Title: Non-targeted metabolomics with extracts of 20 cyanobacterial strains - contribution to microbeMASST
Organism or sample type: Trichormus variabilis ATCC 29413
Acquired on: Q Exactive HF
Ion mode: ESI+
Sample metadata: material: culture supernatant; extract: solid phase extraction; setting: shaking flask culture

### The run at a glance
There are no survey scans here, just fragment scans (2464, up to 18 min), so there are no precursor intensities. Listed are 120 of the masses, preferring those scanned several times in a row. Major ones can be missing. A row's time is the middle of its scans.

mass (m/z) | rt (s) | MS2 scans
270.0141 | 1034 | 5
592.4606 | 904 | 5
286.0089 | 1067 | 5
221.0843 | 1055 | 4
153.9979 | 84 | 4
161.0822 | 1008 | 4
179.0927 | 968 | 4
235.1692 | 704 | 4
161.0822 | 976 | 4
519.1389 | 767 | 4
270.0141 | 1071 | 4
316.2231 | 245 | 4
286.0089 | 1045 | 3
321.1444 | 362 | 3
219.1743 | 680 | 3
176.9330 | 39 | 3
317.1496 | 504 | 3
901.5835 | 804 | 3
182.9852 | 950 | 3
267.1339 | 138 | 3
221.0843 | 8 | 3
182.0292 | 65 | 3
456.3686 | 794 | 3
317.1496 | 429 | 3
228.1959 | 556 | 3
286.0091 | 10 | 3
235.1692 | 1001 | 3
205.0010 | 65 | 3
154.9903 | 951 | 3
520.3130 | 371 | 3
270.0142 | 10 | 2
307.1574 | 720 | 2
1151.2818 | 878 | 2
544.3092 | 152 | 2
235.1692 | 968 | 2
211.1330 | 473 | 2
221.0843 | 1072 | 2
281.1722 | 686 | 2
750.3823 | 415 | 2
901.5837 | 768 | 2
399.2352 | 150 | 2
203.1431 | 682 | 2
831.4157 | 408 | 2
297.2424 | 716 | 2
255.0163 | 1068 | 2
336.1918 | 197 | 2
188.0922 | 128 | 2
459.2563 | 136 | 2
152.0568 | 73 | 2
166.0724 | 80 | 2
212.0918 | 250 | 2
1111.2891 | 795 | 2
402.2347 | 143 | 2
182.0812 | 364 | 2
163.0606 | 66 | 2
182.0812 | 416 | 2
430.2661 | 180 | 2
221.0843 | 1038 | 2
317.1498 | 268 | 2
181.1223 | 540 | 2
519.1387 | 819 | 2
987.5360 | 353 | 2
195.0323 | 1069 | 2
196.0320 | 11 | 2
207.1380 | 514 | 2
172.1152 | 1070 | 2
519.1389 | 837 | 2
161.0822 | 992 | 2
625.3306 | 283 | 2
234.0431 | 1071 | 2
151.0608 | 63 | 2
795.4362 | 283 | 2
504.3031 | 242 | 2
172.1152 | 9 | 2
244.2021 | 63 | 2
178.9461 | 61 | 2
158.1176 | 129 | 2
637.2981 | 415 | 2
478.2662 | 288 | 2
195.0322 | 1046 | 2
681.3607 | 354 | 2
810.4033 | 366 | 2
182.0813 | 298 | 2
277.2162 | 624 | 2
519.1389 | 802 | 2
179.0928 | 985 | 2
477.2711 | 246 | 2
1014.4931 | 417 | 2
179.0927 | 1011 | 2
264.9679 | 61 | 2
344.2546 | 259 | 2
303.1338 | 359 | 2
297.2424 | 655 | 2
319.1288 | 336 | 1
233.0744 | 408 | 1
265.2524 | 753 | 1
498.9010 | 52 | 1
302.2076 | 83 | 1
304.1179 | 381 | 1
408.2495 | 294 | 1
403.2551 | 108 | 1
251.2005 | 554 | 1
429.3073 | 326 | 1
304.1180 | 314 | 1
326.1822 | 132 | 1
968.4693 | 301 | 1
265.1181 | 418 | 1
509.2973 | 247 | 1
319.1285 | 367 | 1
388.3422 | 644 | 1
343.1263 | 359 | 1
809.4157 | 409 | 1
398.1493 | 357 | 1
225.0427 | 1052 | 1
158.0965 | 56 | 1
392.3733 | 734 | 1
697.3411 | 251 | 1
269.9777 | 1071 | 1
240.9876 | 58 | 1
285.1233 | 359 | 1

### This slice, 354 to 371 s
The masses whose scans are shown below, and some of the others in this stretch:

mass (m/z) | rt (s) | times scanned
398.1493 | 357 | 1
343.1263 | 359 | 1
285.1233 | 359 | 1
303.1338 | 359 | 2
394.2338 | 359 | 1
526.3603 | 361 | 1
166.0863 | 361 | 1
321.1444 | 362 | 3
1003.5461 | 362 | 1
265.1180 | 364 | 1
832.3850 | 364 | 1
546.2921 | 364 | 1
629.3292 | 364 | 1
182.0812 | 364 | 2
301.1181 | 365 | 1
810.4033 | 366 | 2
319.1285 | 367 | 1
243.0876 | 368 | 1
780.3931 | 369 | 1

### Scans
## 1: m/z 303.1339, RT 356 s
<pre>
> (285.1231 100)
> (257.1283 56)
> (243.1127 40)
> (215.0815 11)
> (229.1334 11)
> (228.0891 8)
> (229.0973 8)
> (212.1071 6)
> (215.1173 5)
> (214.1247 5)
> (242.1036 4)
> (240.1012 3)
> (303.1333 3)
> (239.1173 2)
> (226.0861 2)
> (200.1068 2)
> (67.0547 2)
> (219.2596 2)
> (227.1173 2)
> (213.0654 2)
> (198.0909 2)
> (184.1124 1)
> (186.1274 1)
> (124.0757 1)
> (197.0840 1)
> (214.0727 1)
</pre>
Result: Likely formula C16H18N2O4 ([M+H]+, ion C16H19N2O4+).
Possible structures for C16H18N2O4 [M+H]+ (probability):
C=CC1=C(C)C(=CC2=C(C)C(CCC(=O)O)C(=O)N2)NC1=O: 0.26
C=CC1=C(C)C(=O)NC1=CC1=C(C)C(CCC(=O)O)C(=O)N1: 0.26
something else: 0.48
Peaks:
212.1071 C14H14NO+ (loss of C2H5NO3)
215.0815 C12H11N2O2+ (loss of C4H8O2)
229.0973 C13H13N2O2+ (loss of C3H6O2)
229.1334 C14H17N2O+ (loss of C2H2O3)
243.1127 C14H15N2O2+ (loss of C2H4O2)
257.1283 C15H17N2O2+ (loss of CH2O2)
285.1231 C16H17N2O3+ (loss of H2O)
303.1333 C16H19N2O4+ precursor

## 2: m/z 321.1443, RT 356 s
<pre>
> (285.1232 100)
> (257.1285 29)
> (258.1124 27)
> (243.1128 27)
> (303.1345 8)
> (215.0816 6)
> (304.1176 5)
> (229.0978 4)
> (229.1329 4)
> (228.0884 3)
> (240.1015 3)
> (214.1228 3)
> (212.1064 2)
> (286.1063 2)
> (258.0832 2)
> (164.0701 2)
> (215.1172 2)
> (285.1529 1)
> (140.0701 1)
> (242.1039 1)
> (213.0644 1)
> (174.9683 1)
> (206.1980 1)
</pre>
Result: Likely formula C16H20N2O5 ([M+H]+, ion C16H21N2O5+).
Peaks:
215.0816 C12H11N2O2+
229.0978 C13H13N2O2+ (loss of C3H8O3)
243.1128 C14H15N2O2+ (loss of C2H6O3)
257.1285 C15H17N2O2+ (loss of CH2O2 + H2O)
258.1124 C15H16NO3+ (loss of CH5NO2)
285.1232 C16H17N2O3+ (loss of 2 H2O)
303.1345 C16H19N2O4+ (loss of H2O)

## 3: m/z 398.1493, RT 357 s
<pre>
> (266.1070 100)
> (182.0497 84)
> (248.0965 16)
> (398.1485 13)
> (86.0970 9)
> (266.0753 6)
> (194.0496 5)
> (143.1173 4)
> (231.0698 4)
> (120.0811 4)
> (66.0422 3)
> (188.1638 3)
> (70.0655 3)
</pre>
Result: Tentatively 2-Methylthioribosyl-trans-zeatin, CSc1nc(NCC=C(C)CO)c2ncn(C3OC(CO)C(O)C3O)c2n1 (C16H23N5O5S, [M+H]+).
Possible structures for C16H23N5O5S [M+H]+ (probability):
2-Methylthioribosyl-trans-zeatin, CSc1nc(NCC=C(C)CO)c2ncn(C3OC(CO)C(O)C3O)c2n1: 0.70
something else: 0.30
Peaks:
86.0970 C5H12N+
182.0497 C6H8N5S+
266.0753 C15H12N3S+
266.1070 C11H16N5OS+
398.1485 C16H24N5O5S+ precursor

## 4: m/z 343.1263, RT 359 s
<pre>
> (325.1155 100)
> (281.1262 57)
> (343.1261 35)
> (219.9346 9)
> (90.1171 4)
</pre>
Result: Appears at about the same time as scan 2, and together they fit one molecule, C16H20N2O5, as [M+H]+ there and [M+Na]+ here. The ion is then C16H20N2NaO5+.

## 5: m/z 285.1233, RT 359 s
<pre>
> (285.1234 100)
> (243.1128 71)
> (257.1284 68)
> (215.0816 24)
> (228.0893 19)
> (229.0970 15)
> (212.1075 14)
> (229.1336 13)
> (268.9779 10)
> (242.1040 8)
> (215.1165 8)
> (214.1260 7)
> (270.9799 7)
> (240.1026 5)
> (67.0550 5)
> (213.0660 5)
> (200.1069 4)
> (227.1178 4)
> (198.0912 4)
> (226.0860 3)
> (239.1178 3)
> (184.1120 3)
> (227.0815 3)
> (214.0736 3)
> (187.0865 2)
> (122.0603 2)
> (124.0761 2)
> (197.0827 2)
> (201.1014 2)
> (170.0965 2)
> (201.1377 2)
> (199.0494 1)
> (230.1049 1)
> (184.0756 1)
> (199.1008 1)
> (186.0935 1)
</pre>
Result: Comes out with scan 1, and the two masses fit one molecule, C16H18N2O4, as [M+H]+ there and [M+H-H2O]+ here. So this ion is probably C16H17N2O3+.
Peaks:
67.0550 C5H7+
184.1120 C13H14N+
198.0912 C13H12NO+ (loss of C3H5NO2)
200.1069 C13H14NO+ (loss of C3H3NO2)
212.1075 C14H14NO+ (loss of C2H3NO2)
213.0660 C12H9N2O2+ (loss of C4H8O)
215.0816 C12H11N2O2+ (loss of C4H6O)
226.0860 C14H12NO2+ (loss of C2H5NO)
227.0815 C13H11N2O2+ (loss of C3H6O)
227.1178 C14H15N2O+ (loss of C2H2O2)
228.0893 C13H12N2O2+•
229.0970 C13H13N2O2+ (loss of C3H4O)
229.1336 C14H17N2O+ (loss of C2O2)
239.1178 C15H15N2O+ (loss of CH2O2)
240.1026 C15H14NO2+ (loss of CH3NO)
243.1128 C14H15N2O2+ (loss of C2H2O)
257.1284 C15H17N2O2+ (loss of CO)
285.1234 C16H17N2O3+ precursor

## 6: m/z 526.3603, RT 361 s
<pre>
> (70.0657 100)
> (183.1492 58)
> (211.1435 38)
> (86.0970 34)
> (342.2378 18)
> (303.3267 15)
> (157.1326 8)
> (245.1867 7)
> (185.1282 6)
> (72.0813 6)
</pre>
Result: Likely formula C26H47N5O6 ([M+H]+, ion C26H48N5O6+). Likely class: Polypeptides.
Peaks:
70.0657 C4H8N+
72.0813 C4H10N+
86.0970 C5H12N+
183.1492 C10H19N2O+
185.1282 C9H17N2O2+
211.1435 C9H17N5O+•
245.1867 C12H25N2O3+

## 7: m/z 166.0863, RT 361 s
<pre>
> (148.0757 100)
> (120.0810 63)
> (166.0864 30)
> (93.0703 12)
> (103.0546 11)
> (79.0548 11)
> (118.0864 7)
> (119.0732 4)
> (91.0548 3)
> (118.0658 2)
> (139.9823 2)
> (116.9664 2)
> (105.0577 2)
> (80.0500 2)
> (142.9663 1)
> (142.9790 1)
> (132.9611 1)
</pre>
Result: Likely formula C9H11NO2 ([M+H]+, ion C9H12NO2+).
Peaks:
79.0548 C6H7+ (loss of C3H5NO2)
93.0703 C7H9+ (loss of C2H3NO2)
103.0546 C8H7+ (loss of CH5NO2)
120.0810 C8H10N+ (loss of CH2O2)
148.0757 C9H10NO+ (loss of H2O)
166.0864 C9H12NO2+ precursor

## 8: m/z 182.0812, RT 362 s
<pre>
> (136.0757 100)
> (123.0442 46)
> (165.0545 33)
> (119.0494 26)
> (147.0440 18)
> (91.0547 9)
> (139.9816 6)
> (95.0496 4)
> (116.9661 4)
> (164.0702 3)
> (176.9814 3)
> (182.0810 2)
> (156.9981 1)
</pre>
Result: C9H11NO3, seen as [M+H]+. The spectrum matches Tyrosine, NC(Cc1ccc(O)cc1)C(=O)O (MSI level 2).
Peaks:
91.0547 C7H7+ (loss of C2H5NO3)
95.0496 C6H7O+ (loss of C3H5NO2)
119.0494 C8H7O+ (loss of CH5NO2)
123.0442 C7H7O2+ (loss of C2H5NO)
136.0757 C8H10NO+ (loss of CH2O2)
147.0440 C9H7O2+ (loss of H2O + NH3)
165.0545 C9H9O3+ (loss of NH3)
182.0810 C9H12NO3+ precursor

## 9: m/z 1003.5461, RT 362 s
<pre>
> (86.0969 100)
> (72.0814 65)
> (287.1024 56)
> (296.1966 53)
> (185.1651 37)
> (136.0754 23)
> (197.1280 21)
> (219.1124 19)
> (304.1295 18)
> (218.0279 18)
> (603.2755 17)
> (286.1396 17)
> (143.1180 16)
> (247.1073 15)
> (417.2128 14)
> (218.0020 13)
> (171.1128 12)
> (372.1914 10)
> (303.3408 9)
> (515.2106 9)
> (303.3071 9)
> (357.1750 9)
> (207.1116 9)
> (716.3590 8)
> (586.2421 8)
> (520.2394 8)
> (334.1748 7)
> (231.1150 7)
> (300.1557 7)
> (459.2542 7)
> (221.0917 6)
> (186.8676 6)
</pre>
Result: By mass alone: 171.1128 C8H15N2O2+, 143.1180 C7H15N2O+, 86.0969 C5H12N+, 72.0814 C4H10N+. Commonly read as 86.0969 (leucine or isoleucine immonium), though other structures fit.

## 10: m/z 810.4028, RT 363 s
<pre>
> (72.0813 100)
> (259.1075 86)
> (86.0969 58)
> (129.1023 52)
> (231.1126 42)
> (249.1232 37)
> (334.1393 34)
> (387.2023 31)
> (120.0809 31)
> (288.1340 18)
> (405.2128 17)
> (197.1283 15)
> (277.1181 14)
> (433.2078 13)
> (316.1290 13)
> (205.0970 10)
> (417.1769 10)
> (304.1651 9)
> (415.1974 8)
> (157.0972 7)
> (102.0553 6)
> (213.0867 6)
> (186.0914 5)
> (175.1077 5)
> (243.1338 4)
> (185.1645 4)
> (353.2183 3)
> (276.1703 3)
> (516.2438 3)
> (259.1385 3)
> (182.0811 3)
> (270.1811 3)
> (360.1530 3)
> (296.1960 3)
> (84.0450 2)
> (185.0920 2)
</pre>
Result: By mass alone: 157.0972 C7H13N2O2+, 129.1023 C6H13N2O+, 120.0809 C8H10N+, 102.0553 C4H8NO2+, 86.0969 C5H12N+, 72.0813 C4H10N+. Commonly read as 120.0809 (phenylalanine immonium), 86.0969 (leucine or isoleucine immonium), though other structures fit.

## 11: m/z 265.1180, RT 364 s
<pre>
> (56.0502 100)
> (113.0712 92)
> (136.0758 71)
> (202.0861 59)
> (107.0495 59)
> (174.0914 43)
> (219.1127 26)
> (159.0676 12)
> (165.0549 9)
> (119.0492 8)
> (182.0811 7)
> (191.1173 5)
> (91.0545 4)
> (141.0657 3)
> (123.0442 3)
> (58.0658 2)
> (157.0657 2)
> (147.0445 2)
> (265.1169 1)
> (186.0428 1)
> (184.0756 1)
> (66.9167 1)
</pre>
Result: Likely formula C13H16N2O4 ([M+H]+, ion C13H17N2O4+).
Possible structures for C13H16N2O4 [M+H]+ (probability):
NC1(C(=O)NC(Cc2ccc(O)cc2)C(=O)O)CC1: 0.09
CC=C(N)C(=O)NC(Cc1ccc(O)cc1)C(=O)O (in silico): 0.03
something else: 0.88
Peaks:
56.0502 C3H6N+
91.0545 C7H7+
107.0495 C7H7O+
113.0712 C5H9N2O+
119.0492 C8H7O+
136.0758 C8H10NO+
159.0676 C10H9NO+•
165.0549 C9H9O3+
174.0914 C11H12NO+ (loss of C2H5NO3)
182.0811 C9H12NO3+ (loss of C4H5NO)
202.0861 C12H12NO2+ (loss of CH5NO2)
219.1127 C12H15N2O2+ (loss of CH2O2)
265.1169 C13H17N2O4+ precursor

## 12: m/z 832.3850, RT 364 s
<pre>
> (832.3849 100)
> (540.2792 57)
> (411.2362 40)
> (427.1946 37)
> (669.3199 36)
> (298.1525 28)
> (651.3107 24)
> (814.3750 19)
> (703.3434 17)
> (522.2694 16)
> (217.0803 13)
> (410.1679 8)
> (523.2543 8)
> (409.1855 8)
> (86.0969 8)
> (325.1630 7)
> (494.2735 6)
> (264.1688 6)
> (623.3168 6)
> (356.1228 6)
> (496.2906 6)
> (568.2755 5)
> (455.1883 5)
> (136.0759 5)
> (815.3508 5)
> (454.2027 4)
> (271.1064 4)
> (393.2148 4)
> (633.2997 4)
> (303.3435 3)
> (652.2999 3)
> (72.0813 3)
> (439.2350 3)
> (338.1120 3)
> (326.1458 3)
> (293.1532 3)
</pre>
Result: Tentative composition C40H55N7NaO11+.
Peaks:
72.0813 C4H10N+
86.0969 C5H12N+
136.0759 C8H10NO+
217.0803 C6H14N2NaO5+
264.1688 C12H23N3NaO2+
271.1064 C13H16N2NaO3+
338.1120 C16H17N3NaO4+
703.3434 C35H48N6NaO8+
814.3750 C40H53N7NaO10+ (loss of H2O)
832.3849 C40H55N7NaO11+ precursor

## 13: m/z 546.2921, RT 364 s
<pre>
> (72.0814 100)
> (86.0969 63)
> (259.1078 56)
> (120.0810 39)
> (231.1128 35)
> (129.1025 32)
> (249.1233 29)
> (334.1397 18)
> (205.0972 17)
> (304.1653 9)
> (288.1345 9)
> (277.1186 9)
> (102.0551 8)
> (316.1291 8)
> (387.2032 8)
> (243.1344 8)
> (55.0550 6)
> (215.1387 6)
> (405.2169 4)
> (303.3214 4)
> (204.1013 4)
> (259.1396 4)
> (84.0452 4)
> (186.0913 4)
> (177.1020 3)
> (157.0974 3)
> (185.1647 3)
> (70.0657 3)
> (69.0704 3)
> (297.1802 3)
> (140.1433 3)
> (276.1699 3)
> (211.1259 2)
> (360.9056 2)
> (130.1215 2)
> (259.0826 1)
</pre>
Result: Likely formula C27H39N5O7 ([M+H]+, ion C27H40N5O7+).
Possible structures for C27H39N5O7 [M+H]+ (probability):
CCC(C)C1NC(=O)C(C(C)C)NC(=O)CNC(=O)C(Cc2ccccc2)NC(=O)C(CCC(=O)O)NC1=O (in silico): 0.20
CCC(C)C1NC(=O)C(CCC(=O)O)NC(=O)C(Cc2ccccc2)NC(=O)CNC(=O)C(C(C)C)NC1=O (in silico): 0.03
something else: 0.77
Peaks:
55.0550 C4H7+
72.0814 C4H10N+
86.0969 C5H12N+
102.0551 C4H8NO2+
120.0810 C8H10N+
129.1025 C6H13N2O+
205.0972 C11H13N2O2+
215.1387 C10H19N2O3+
231.1128 C13H15N2O2+
243.1344 C11H19N2O4+
249.1233 C13H17N2O3+
259.1078 C14H15N2O3+
277.1186 C14H17N2O4+
288.1345 C15H18N3O3+
316.1291 C16H18N3O4+
334.1397 C16H20N3O5+
387.2032 C20H27N4O4+

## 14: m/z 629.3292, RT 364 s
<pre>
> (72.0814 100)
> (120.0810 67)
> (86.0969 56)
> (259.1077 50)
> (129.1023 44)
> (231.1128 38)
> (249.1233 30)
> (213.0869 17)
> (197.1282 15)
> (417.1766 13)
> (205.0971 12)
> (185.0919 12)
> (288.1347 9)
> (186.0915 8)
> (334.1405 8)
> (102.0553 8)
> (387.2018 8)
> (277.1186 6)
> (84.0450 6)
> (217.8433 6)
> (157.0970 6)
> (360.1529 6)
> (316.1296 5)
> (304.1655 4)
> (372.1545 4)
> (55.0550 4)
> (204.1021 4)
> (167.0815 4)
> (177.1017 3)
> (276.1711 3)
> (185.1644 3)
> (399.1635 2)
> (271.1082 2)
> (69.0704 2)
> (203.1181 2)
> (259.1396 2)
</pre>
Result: Tentative composition C31H45N6O8+.
Peaks:
72.0814 C4H10N+
84.0450 C4H6NO+
86.0969 C5H12N+
102.0553 C4H8NO2+
120.0810 C8H10N+
129.1023 C6H13N2O+
157.0970 C7H13N2O2+
185.0919 C8H13N2O3+
186.0915 C12H12NO+
197.1282 C10H17N2O2+
205.0971 C11H13N2O2+
213.0869 C9H13N2O4+
231.1128 C13H15N2O2+
249.1233 C13H17N2O3+
259.1077 C14H15N2O3+
277.1186 C14H17N2O4+
288.1347 C15H18N3O3+
304.1655 C16H22N3O3+
316.1296 C16H18N3O4+
334.1405 C16H20N3O5+
360.1529 C13H22N5O7+
387.2018 C19H31O8+

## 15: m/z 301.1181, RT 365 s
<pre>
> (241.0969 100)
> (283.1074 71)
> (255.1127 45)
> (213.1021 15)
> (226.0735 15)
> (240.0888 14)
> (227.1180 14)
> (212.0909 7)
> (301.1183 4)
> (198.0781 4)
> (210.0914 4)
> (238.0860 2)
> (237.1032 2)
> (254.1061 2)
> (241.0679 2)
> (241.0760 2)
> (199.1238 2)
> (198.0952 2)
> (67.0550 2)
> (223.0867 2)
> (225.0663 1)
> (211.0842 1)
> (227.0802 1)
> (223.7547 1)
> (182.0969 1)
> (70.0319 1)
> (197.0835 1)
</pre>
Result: Likely formula C16H16N2O4 ([M+H]+, ion C16H17N2O4+).
Possible structures for C16H16N2O4 [M+H]+ (probability):
C=CC1=C(C)C(=CC2=NC(=O)C(CCC(=O)O)=C2C)NC1=O: 0.14
something else: 0.86
Peaks:
213.1021 C13H13N2O+ (loss of C3H4O3)
226.0735 C13H10N2O2+•
227.1180 C14H15N2O+ (loss of C2H2O3)
241.0969 C14H13N2O2+ (loss of C2H4O2)
255.1127 C15H15N2O2+ (loss of CH2O2)
301.1183 C16H17N2O4+ precursor

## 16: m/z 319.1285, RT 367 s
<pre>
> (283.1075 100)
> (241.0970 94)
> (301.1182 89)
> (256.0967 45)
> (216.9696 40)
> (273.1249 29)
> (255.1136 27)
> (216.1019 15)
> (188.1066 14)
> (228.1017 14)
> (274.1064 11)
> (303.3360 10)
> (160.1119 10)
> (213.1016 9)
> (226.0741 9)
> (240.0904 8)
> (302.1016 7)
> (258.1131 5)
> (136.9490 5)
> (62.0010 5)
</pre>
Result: Likely formula C16H18N2O5 ([M+H]+, ion C16H19N2O5+).
Peaks:
160.1119 C11H14N+
188.1066 C12H14NO+
216.1019 C13H14NO2+
228.1017 C14H14NO2+ (loss of C2H5NO3)
241.0970 C14H13N2O2+ (loss of C2H6O3)
255.1136 C15H15N2O2+ (loss of CH2O2 + H2O)
256.0967 C15H14NO3+ (loss of CH5NO2)
258.1131 C15H16NO3+ (loss of CH3NO2)
273.1249 C15H17N2O3+ (loss of CH2O2)
283.1075 C16H15N2O3+ (loss of 2 H2O)
301.1182 C16H17N2O4+ (loss of H2O)

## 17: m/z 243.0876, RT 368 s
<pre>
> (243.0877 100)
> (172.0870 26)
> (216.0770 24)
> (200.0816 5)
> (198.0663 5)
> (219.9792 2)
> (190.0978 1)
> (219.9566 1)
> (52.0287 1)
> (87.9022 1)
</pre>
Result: Neutral formula C12H10N4O2 ([M+H]+); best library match lumichrome, SMILES c12cc(C)c(C)cc1nc1c(O)nc(O)nc1n2.
Peaks:
172.0870 C10H10N3+ (loss of C2HNO2)
198.0663 C11H8N3O+ (loss of CH3NO)
200.0816 C11H10N3O+ (loss of HNCO)
216.0770 C11H10N3O2+ (loss of HCN)
243.0877 C12H11N4O2+ precursor

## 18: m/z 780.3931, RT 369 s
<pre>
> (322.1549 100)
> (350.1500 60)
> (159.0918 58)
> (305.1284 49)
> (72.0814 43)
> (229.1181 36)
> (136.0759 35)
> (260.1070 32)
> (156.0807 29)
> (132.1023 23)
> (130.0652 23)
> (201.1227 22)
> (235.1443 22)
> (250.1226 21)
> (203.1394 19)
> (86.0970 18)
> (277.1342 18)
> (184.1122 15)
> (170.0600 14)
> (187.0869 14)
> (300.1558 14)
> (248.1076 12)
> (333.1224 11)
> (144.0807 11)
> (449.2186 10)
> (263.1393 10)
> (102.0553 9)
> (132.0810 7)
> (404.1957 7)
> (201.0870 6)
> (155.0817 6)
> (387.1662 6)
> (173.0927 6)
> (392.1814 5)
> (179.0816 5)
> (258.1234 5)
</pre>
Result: By mass alone: 173.0927 C7H13N2O3+, 159.0918 C10H11N2+, 156.0807 C11H10N+, 155.0817 C7H11N2O2+, 144.0807 C10H10N+, 136.0759 C8H10NO+, 132.1023 C6H14NO2+, 132.0810 C9H10N+, 130.0652 C9H8N+, 102.0553 C4H8NO2+, 86.0970 C5H12N+, 72.0814 C4H10N+. Commonly read as 159.0918 (tryptophan immonium), 136.0759 (tyrosine immonium), 130.0652 (indole methylene), though other structures fit.

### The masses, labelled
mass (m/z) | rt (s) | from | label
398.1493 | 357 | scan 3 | tentatively 2-Methylthioribosyl-trans-zeatin, C16H23N5O5S [M+H]+
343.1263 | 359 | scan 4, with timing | probably [M+Na]+ of the molecule that gives 321.1444 (C16H20N2O5)
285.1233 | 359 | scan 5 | C16H17N2O3+
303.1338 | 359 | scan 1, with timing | probably [M+H-H2O]+ of the molecule that gives 321.1444 (C16H20N2O5)
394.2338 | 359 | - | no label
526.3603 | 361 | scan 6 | probably C26H47N5O6 [M+H]+
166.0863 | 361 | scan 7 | probably C9H11NO2 [M+H]+
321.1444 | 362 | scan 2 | probably C16H20N2O5 [M+H]+
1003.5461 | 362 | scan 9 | no label
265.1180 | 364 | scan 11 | probably C13H16N2O4 [M+H]+
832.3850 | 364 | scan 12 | tentatively C40H55N7NaO11+
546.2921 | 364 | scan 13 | probably C27H39N5O7 [M+H]+
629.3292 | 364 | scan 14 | tentatively C31H45N6O8+
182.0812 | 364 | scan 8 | putatively Tyrosine, C9H11NO3 [M+H]+
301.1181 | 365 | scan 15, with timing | probably [M+H-H2O]+ of the molecule that gives 319.1285 (C16H18N2O5)
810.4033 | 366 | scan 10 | no label
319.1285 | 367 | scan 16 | probably C16H18N2O5 [M+H]+
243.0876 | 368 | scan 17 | putatively lumichrome, C12H10N4O2 [M+H]+
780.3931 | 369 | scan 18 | no label

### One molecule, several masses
- At 362 s, 3 masses probably come from one molecule, C16H20N2O5: 321.1444 [M+H]+, 343.1263 [M+Na]+ and 303.1338 [M+H-H2O]+.
- At 367 s, 2 masses probably come from one molecule, C16H18N2O5: 319.1285 [M+H]+ and 301.1181 [M+H-H2O]+.